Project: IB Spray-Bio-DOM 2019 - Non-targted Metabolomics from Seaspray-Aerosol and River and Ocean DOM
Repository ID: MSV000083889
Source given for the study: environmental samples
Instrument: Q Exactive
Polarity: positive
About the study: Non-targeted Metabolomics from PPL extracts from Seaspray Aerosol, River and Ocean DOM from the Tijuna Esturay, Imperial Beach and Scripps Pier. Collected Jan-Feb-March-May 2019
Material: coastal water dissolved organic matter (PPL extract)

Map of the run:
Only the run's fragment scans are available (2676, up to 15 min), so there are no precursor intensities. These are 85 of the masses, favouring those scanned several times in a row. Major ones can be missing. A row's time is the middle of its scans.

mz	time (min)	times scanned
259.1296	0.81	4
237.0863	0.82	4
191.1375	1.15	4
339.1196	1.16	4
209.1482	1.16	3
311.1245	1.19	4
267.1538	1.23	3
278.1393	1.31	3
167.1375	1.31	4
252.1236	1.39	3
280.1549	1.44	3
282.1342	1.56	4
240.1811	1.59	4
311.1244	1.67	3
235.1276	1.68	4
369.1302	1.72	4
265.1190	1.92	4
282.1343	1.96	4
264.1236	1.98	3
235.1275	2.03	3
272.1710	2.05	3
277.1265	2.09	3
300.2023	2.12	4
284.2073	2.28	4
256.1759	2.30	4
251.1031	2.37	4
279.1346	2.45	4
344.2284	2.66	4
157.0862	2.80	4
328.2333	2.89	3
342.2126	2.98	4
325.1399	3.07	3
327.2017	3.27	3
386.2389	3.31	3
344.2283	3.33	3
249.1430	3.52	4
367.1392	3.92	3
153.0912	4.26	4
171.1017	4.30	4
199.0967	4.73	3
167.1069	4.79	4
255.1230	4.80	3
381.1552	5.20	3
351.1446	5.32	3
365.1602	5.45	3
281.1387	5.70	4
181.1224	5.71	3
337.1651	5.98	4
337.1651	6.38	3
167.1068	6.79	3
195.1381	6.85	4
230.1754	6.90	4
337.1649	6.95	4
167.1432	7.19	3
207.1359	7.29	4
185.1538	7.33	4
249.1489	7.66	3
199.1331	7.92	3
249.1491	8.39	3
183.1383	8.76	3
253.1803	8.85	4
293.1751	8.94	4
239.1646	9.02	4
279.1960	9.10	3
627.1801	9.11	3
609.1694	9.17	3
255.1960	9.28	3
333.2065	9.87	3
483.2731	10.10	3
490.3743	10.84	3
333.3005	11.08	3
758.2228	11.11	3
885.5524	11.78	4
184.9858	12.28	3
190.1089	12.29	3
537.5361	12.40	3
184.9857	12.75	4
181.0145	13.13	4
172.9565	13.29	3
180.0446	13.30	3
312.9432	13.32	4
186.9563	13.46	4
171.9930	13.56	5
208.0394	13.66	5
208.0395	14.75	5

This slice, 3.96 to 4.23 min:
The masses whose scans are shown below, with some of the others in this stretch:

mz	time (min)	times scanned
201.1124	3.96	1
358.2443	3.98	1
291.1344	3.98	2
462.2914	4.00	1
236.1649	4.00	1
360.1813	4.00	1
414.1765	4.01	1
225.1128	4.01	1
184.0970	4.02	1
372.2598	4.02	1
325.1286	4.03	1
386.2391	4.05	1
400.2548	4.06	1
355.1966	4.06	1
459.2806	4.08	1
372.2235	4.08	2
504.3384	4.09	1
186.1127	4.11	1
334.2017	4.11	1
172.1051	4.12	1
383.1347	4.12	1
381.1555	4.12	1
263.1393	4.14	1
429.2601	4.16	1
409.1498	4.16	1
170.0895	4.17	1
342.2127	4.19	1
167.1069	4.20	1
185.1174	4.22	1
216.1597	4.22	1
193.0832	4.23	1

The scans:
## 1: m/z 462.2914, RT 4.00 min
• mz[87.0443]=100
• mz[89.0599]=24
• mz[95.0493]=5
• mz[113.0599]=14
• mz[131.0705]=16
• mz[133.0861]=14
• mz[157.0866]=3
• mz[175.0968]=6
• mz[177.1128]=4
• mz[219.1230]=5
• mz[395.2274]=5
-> Ion C19H44NO11+, likely [M+NH4]+ of C19H40O11; structure open. Class: Organooxygen compounds.
Chance of each structure for C19H40O11 [M+NH4]+:
- COC(O)COCCOCCOCCOCCOCCOCCOCCOCCO, p=0.18
- OCCOCCOCCOCCOCCOCCOCCOCCOCCOCO, p=0.05
- none of these, p=0.77

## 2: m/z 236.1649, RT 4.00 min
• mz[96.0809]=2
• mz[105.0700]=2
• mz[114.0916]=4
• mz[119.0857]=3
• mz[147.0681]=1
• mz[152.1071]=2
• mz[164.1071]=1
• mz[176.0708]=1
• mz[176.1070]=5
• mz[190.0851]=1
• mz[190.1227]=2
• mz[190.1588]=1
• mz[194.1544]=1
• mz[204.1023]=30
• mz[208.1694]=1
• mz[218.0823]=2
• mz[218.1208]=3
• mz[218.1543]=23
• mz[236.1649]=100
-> Losses from the precursor: H2O to 218.1543. Fragments: 218.1543 C14H20NO+, 190.1227 C12H16NO+, 176.1070 C11H14NO+, 119.0857 C9H11+, 114.0916 C6H12NO+, 105.0700 C8H9+. The ion is C14H22NO2+.

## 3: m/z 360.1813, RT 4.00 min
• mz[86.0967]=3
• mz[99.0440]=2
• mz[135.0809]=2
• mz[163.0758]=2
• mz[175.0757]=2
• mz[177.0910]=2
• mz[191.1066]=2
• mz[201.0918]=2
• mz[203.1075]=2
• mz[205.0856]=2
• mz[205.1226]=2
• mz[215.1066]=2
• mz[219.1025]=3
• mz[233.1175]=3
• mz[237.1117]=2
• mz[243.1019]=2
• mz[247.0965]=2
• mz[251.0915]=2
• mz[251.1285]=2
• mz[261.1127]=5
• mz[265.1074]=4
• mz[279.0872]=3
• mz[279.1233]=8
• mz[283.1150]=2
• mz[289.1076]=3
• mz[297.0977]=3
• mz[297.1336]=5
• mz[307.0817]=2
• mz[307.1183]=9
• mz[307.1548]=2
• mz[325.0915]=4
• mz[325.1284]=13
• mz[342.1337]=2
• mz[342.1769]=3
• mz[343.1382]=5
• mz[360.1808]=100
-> Fragments with one fitting formula: 135.0809 C9H11O+, 99.0440 C5H7O2+, 86.0967 C5H12N+. Often a marker: 86.0967 (leucine or isoleucine immonium); isomers are possible.

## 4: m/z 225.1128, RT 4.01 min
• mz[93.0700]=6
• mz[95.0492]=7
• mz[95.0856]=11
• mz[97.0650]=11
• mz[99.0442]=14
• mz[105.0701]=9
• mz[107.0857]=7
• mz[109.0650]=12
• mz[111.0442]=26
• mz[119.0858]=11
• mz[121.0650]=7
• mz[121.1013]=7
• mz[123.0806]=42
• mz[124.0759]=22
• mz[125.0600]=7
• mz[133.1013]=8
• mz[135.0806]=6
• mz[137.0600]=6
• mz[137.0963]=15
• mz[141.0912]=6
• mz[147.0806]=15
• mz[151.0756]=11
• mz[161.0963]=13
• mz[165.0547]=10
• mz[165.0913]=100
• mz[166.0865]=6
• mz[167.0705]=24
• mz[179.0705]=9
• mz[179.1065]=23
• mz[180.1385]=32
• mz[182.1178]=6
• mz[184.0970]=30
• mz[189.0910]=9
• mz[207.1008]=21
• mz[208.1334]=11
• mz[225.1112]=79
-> The ion is C12H17O4+.

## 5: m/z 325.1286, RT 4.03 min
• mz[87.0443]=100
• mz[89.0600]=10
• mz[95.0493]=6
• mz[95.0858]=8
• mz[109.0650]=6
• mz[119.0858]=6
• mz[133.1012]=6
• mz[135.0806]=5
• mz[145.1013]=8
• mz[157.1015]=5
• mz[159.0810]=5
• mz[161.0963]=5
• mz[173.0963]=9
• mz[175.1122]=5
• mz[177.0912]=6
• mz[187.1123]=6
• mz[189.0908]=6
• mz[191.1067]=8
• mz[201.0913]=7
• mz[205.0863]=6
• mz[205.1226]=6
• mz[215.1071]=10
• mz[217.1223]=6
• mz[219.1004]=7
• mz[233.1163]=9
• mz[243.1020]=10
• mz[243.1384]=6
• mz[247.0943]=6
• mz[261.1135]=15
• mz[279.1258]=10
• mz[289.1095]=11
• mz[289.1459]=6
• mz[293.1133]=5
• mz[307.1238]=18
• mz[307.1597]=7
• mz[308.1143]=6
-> Assigned ions: 261.1135 C15H17O4+, 87.0443 C4H7O2+. Ion C16H21O7+, likely [M+H]+ of C16H20O7; structure open.

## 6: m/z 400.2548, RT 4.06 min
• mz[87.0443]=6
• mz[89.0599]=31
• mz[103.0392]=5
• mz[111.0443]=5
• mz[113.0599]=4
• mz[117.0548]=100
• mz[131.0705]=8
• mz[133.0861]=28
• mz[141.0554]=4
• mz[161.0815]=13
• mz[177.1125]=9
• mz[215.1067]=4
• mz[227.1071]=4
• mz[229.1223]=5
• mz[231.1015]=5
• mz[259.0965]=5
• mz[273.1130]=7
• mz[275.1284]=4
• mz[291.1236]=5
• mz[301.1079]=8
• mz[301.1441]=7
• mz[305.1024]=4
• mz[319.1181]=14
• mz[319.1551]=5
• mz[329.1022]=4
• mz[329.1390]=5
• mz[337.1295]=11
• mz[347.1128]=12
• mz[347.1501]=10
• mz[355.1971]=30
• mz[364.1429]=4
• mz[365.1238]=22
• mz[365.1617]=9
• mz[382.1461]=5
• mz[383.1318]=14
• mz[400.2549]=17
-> Losses from the precursor: C2H7N to 355.1971. Assigned ions: 355.1971 C15H31O9+, 177.1125 C8H17O4+, 161.0815 C7H13O4+, 133.0861 C6H13O3+, 117.0548 C5H9O3+, 89.0599 C4H9O2+. Best ion formula, uncertain: C17H38NO9+.

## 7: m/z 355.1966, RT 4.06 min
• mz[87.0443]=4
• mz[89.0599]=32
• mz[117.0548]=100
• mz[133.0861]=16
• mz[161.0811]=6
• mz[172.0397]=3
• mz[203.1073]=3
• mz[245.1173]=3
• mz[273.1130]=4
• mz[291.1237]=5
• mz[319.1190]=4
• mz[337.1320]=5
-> [M+H]+ of C15H30O9; a weak lead is COC(=O)COCCOCCOCCOCCOCCOCCO or something close to it. Class: Carboxylic acids and derivatives.
Chance of each structure for C15H30O9 [M+H]+:
- COC(=O)COCCOCCOCCOCCOCCOCCO, p=0.27
- none of these, p=0.73

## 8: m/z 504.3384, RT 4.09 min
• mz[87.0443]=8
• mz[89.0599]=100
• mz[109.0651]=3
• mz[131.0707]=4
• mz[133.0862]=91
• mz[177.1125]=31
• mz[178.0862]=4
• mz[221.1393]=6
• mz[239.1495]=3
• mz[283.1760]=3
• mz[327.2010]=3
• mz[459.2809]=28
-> Losses from the precursor: C2H7N to 459.2809. Peaks explained: 459.2809 C20H43O11+, 177.1125 C8H17O4+, 133.0862 C6H13O3+, 89.0599 C4H9O2+. [M+NH4]+ of C22H46O11; best candidate, uncertain: CCOCCOCCOCCOCCOCCOCCOCCOCCOCCOCCO. Class: Organooxygen compounds.
Chance of each structure for C22H46O11 [M+NH4]+:
- CCOCCOCCOCCOCCOCCOCCOCCOCCOCCOCCO, p=0.63
- OCCOCCOCCOCCOCCCCOCCOCCOCCOCCOCCO, p=0.03
- none of these, p=0.34

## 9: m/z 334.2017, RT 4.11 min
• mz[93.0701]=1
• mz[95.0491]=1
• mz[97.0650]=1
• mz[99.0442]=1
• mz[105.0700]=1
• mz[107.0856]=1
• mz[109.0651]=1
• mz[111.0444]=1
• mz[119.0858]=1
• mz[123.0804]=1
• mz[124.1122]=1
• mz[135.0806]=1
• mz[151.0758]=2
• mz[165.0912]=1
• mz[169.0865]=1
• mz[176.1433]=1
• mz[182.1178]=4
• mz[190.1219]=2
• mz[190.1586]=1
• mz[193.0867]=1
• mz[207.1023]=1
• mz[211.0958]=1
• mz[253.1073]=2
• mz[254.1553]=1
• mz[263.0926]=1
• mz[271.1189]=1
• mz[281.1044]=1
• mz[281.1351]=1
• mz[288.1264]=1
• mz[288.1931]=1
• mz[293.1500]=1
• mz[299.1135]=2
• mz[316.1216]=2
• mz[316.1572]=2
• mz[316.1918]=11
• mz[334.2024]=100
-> Losses from the precursor: H2O to 316.1918. Ion C19H28NO4+, likely [M+H]+ of C19H27NO4; structure open.

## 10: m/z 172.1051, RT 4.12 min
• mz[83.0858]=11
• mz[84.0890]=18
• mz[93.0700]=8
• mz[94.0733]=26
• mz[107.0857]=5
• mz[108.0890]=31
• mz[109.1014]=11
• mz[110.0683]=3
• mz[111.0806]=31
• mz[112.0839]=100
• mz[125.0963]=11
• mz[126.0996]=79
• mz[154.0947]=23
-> Losses from the precursor: H2O to 154.0947, CH2O2 to 126.0996, C2H4O2 to 112.0839, CH2O2 + H2O to 108.0890. The ion is C9H15O3+. The selected precursor is its M+1 isotope peak.

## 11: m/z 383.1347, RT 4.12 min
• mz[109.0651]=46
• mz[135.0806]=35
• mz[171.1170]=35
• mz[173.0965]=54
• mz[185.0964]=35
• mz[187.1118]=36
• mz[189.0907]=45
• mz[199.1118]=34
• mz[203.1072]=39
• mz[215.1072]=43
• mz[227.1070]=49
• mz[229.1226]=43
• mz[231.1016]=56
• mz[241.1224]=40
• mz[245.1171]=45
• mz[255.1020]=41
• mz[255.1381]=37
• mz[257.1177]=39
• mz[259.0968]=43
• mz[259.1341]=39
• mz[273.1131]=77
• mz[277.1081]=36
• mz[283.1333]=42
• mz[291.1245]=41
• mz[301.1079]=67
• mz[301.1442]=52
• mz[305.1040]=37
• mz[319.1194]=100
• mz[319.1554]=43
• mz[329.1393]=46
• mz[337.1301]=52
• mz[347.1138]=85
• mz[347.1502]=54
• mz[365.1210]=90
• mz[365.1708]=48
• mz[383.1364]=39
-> Losses from the precursor: 2 H2O to 347.1138, CH2O2 to 337.1301, CH2O2 + H2O to 319.1194. Fragment formulas: 347.1138 C18H19O7+, 301.1079 C17H17O5+, 273.1131 C16H17O4+, 231.1016 C14H15O3+, 227.1070 C15H15O2+, 173.0965 C12H13O+. Ion C18H23O9+, likely [M+H]+ of C18H22O9; structure open.

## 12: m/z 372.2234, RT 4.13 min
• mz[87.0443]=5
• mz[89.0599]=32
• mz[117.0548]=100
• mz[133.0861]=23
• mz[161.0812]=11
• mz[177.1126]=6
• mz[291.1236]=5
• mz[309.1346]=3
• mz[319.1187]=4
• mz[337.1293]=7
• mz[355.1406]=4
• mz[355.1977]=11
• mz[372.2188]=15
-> Comes out with scan 7, and the two masses fit one molecule, C15H30O9, as [M+H]+ there and [M+NH4]+ here. Losses from the precursor: NH3 to 355.1977. Fragments: 133.0861 C6H13O3+, 117.0548 C5H9O3+, 89.0599 C4H9O2+. [M+NH4]+ of C15H30O9; a weak lead is COC(=O)COCCOCCOCCOCCOCCOCCO or something close to it. Class: Carboxylic acids and derivatives.
Chance of each structure for C15H30O9 [M+NH4]+:
- COC(=O)COCCOCCOCCOCCOCCOCCO, p=0.17
- O=C(O)CCOCCOCCOCCOCCOCCOCCO, p=0.04
- none of these, p=0.79

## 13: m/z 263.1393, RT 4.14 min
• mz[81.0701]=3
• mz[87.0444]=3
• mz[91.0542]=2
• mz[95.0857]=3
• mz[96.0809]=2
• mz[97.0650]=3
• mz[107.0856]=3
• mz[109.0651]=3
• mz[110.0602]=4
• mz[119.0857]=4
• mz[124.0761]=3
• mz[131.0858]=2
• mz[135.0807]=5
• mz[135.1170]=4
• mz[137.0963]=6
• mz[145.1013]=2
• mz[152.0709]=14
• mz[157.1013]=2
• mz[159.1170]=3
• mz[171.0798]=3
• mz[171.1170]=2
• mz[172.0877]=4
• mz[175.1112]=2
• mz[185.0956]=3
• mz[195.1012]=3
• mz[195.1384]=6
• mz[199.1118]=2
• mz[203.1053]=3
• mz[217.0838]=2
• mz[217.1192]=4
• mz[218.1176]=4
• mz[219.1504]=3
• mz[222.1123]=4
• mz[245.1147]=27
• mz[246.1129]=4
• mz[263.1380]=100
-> Losses from the precursor: NH3 to 246.1129, CH3NO to 218.1176. The ion is C14H19N2O3+. A better scan would help confirm this.

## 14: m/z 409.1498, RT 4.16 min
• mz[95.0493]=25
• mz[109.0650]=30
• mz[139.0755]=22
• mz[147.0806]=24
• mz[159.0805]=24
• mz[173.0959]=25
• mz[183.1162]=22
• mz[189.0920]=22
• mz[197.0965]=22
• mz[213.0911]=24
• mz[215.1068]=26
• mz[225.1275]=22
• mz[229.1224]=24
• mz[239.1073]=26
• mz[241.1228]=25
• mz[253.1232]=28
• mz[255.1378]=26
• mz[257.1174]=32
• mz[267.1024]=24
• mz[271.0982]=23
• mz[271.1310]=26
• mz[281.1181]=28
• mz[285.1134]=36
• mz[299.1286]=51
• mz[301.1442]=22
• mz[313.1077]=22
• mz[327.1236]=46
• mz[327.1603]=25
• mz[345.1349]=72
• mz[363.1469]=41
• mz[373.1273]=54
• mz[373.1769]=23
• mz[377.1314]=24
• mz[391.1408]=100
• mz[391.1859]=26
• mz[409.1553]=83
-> Losses from the precursor: CH2O2 + H2O to 345.1349. Fragments with one fitting formula: 173.0959 C12H13O+, 109.0650 C7H9O+, 95.0493 C6H7O+.

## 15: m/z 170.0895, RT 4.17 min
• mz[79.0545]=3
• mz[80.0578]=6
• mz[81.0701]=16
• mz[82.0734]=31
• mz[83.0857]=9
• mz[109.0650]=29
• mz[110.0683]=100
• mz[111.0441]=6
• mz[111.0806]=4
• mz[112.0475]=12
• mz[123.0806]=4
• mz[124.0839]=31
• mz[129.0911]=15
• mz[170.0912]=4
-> Losses from the precursor: CH2O2 to 124.0839, C2H4O2 to 110.0683. The ion is C9H13O3+. The selected precursor is its M+1 isotope peak.

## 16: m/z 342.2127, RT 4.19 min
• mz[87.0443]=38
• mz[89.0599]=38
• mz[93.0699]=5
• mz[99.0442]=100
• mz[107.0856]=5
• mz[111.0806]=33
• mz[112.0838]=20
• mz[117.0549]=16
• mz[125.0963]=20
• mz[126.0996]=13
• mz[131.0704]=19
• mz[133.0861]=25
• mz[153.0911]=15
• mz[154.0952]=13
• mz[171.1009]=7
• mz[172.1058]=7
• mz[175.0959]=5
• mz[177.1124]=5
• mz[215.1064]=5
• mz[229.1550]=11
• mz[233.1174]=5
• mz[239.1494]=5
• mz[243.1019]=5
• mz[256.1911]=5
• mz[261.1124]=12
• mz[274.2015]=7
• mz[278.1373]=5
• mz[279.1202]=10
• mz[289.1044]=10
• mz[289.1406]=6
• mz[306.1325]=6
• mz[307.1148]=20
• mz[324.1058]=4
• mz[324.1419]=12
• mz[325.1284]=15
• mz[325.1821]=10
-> Ion C14H32NO8+, likely [M+NH4]+ of C14H28O8; structure open. A better scan would help confirm this.

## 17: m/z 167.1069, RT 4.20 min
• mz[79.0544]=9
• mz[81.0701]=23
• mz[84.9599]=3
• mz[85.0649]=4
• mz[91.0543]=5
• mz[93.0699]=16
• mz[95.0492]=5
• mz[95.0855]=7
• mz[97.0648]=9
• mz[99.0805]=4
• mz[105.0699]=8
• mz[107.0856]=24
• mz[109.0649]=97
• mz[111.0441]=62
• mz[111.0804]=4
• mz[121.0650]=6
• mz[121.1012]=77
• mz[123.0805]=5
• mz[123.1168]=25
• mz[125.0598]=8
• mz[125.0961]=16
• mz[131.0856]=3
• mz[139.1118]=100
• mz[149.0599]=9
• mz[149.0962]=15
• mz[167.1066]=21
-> The ion is C10H15O2+.

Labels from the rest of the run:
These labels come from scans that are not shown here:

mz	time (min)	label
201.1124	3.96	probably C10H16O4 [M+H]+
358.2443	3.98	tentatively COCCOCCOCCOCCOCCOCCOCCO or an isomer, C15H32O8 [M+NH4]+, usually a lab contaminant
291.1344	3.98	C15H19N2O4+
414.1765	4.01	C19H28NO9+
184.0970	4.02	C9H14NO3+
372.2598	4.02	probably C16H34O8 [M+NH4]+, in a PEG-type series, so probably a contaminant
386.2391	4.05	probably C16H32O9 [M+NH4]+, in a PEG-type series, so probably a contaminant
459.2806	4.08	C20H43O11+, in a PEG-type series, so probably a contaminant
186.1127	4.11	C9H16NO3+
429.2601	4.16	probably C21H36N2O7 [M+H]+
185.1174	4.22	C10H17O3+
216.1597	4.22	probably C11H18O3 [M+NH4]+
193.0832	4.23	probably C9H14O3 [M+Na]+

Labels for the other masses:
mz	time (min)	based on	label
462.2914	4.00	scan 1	probably C19H40O11 [M+NH4]+
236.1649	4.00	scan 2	C14H22NO2+
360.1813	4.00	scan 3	not assigned
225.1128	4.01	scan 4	C12H17O4+
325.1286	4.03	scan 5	probably C16H20O7 [M+H]+
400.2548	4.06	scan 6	tentatively C17H38NO9+, in a PEG-type series, so probably a contaminant
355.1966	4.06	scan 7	tentatively COC(=O)COCCOCCOCCOCCOCCOCCO or an isomer, C15H30O9 [M+H]+, usually a lab contaminant
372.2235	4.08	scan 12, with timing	probably [M+NH4]+ of the molecule that gives 355.1966 (tentatively COC(=O)COCCOCCOCCOCCOCCOCCO or an isomer), usually a lab contaminant
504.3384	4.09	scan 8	tentatively CCOCCOCCOCCOCCOCCOCCOCCOCCOCCOCCO, C22H46O11 [M+NH4]+, usually a lab contaminant
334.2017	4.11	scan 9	probably C19H27NO4 [M+H]+
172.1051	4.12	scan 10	perhaps an isotope peak of C9H15O3+
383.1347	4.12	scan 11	probably C18H22O9 [M+H]+
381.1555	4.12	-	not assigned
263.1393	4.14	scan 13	probably C14H19N2O3+
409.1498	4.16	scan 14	not assigned
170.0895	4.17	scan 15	perhaps an isotope peak of C9H13O3+
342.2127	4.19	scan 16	probably C14H28O8 [M+NH4]+, in a PEG-type series, so probably a contaminant
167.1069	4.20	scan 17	C10H15O2+

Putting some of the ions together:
- At 4.06 min, 2 masses probably come from one molecule, tentatively COC(=O)COCCOCCOCCOCCOCCOCCO or an isomer (C15H30O9), usually a lab contaminant: 355.1966 [M+H]+ and 372.2235 [M+NH4]+.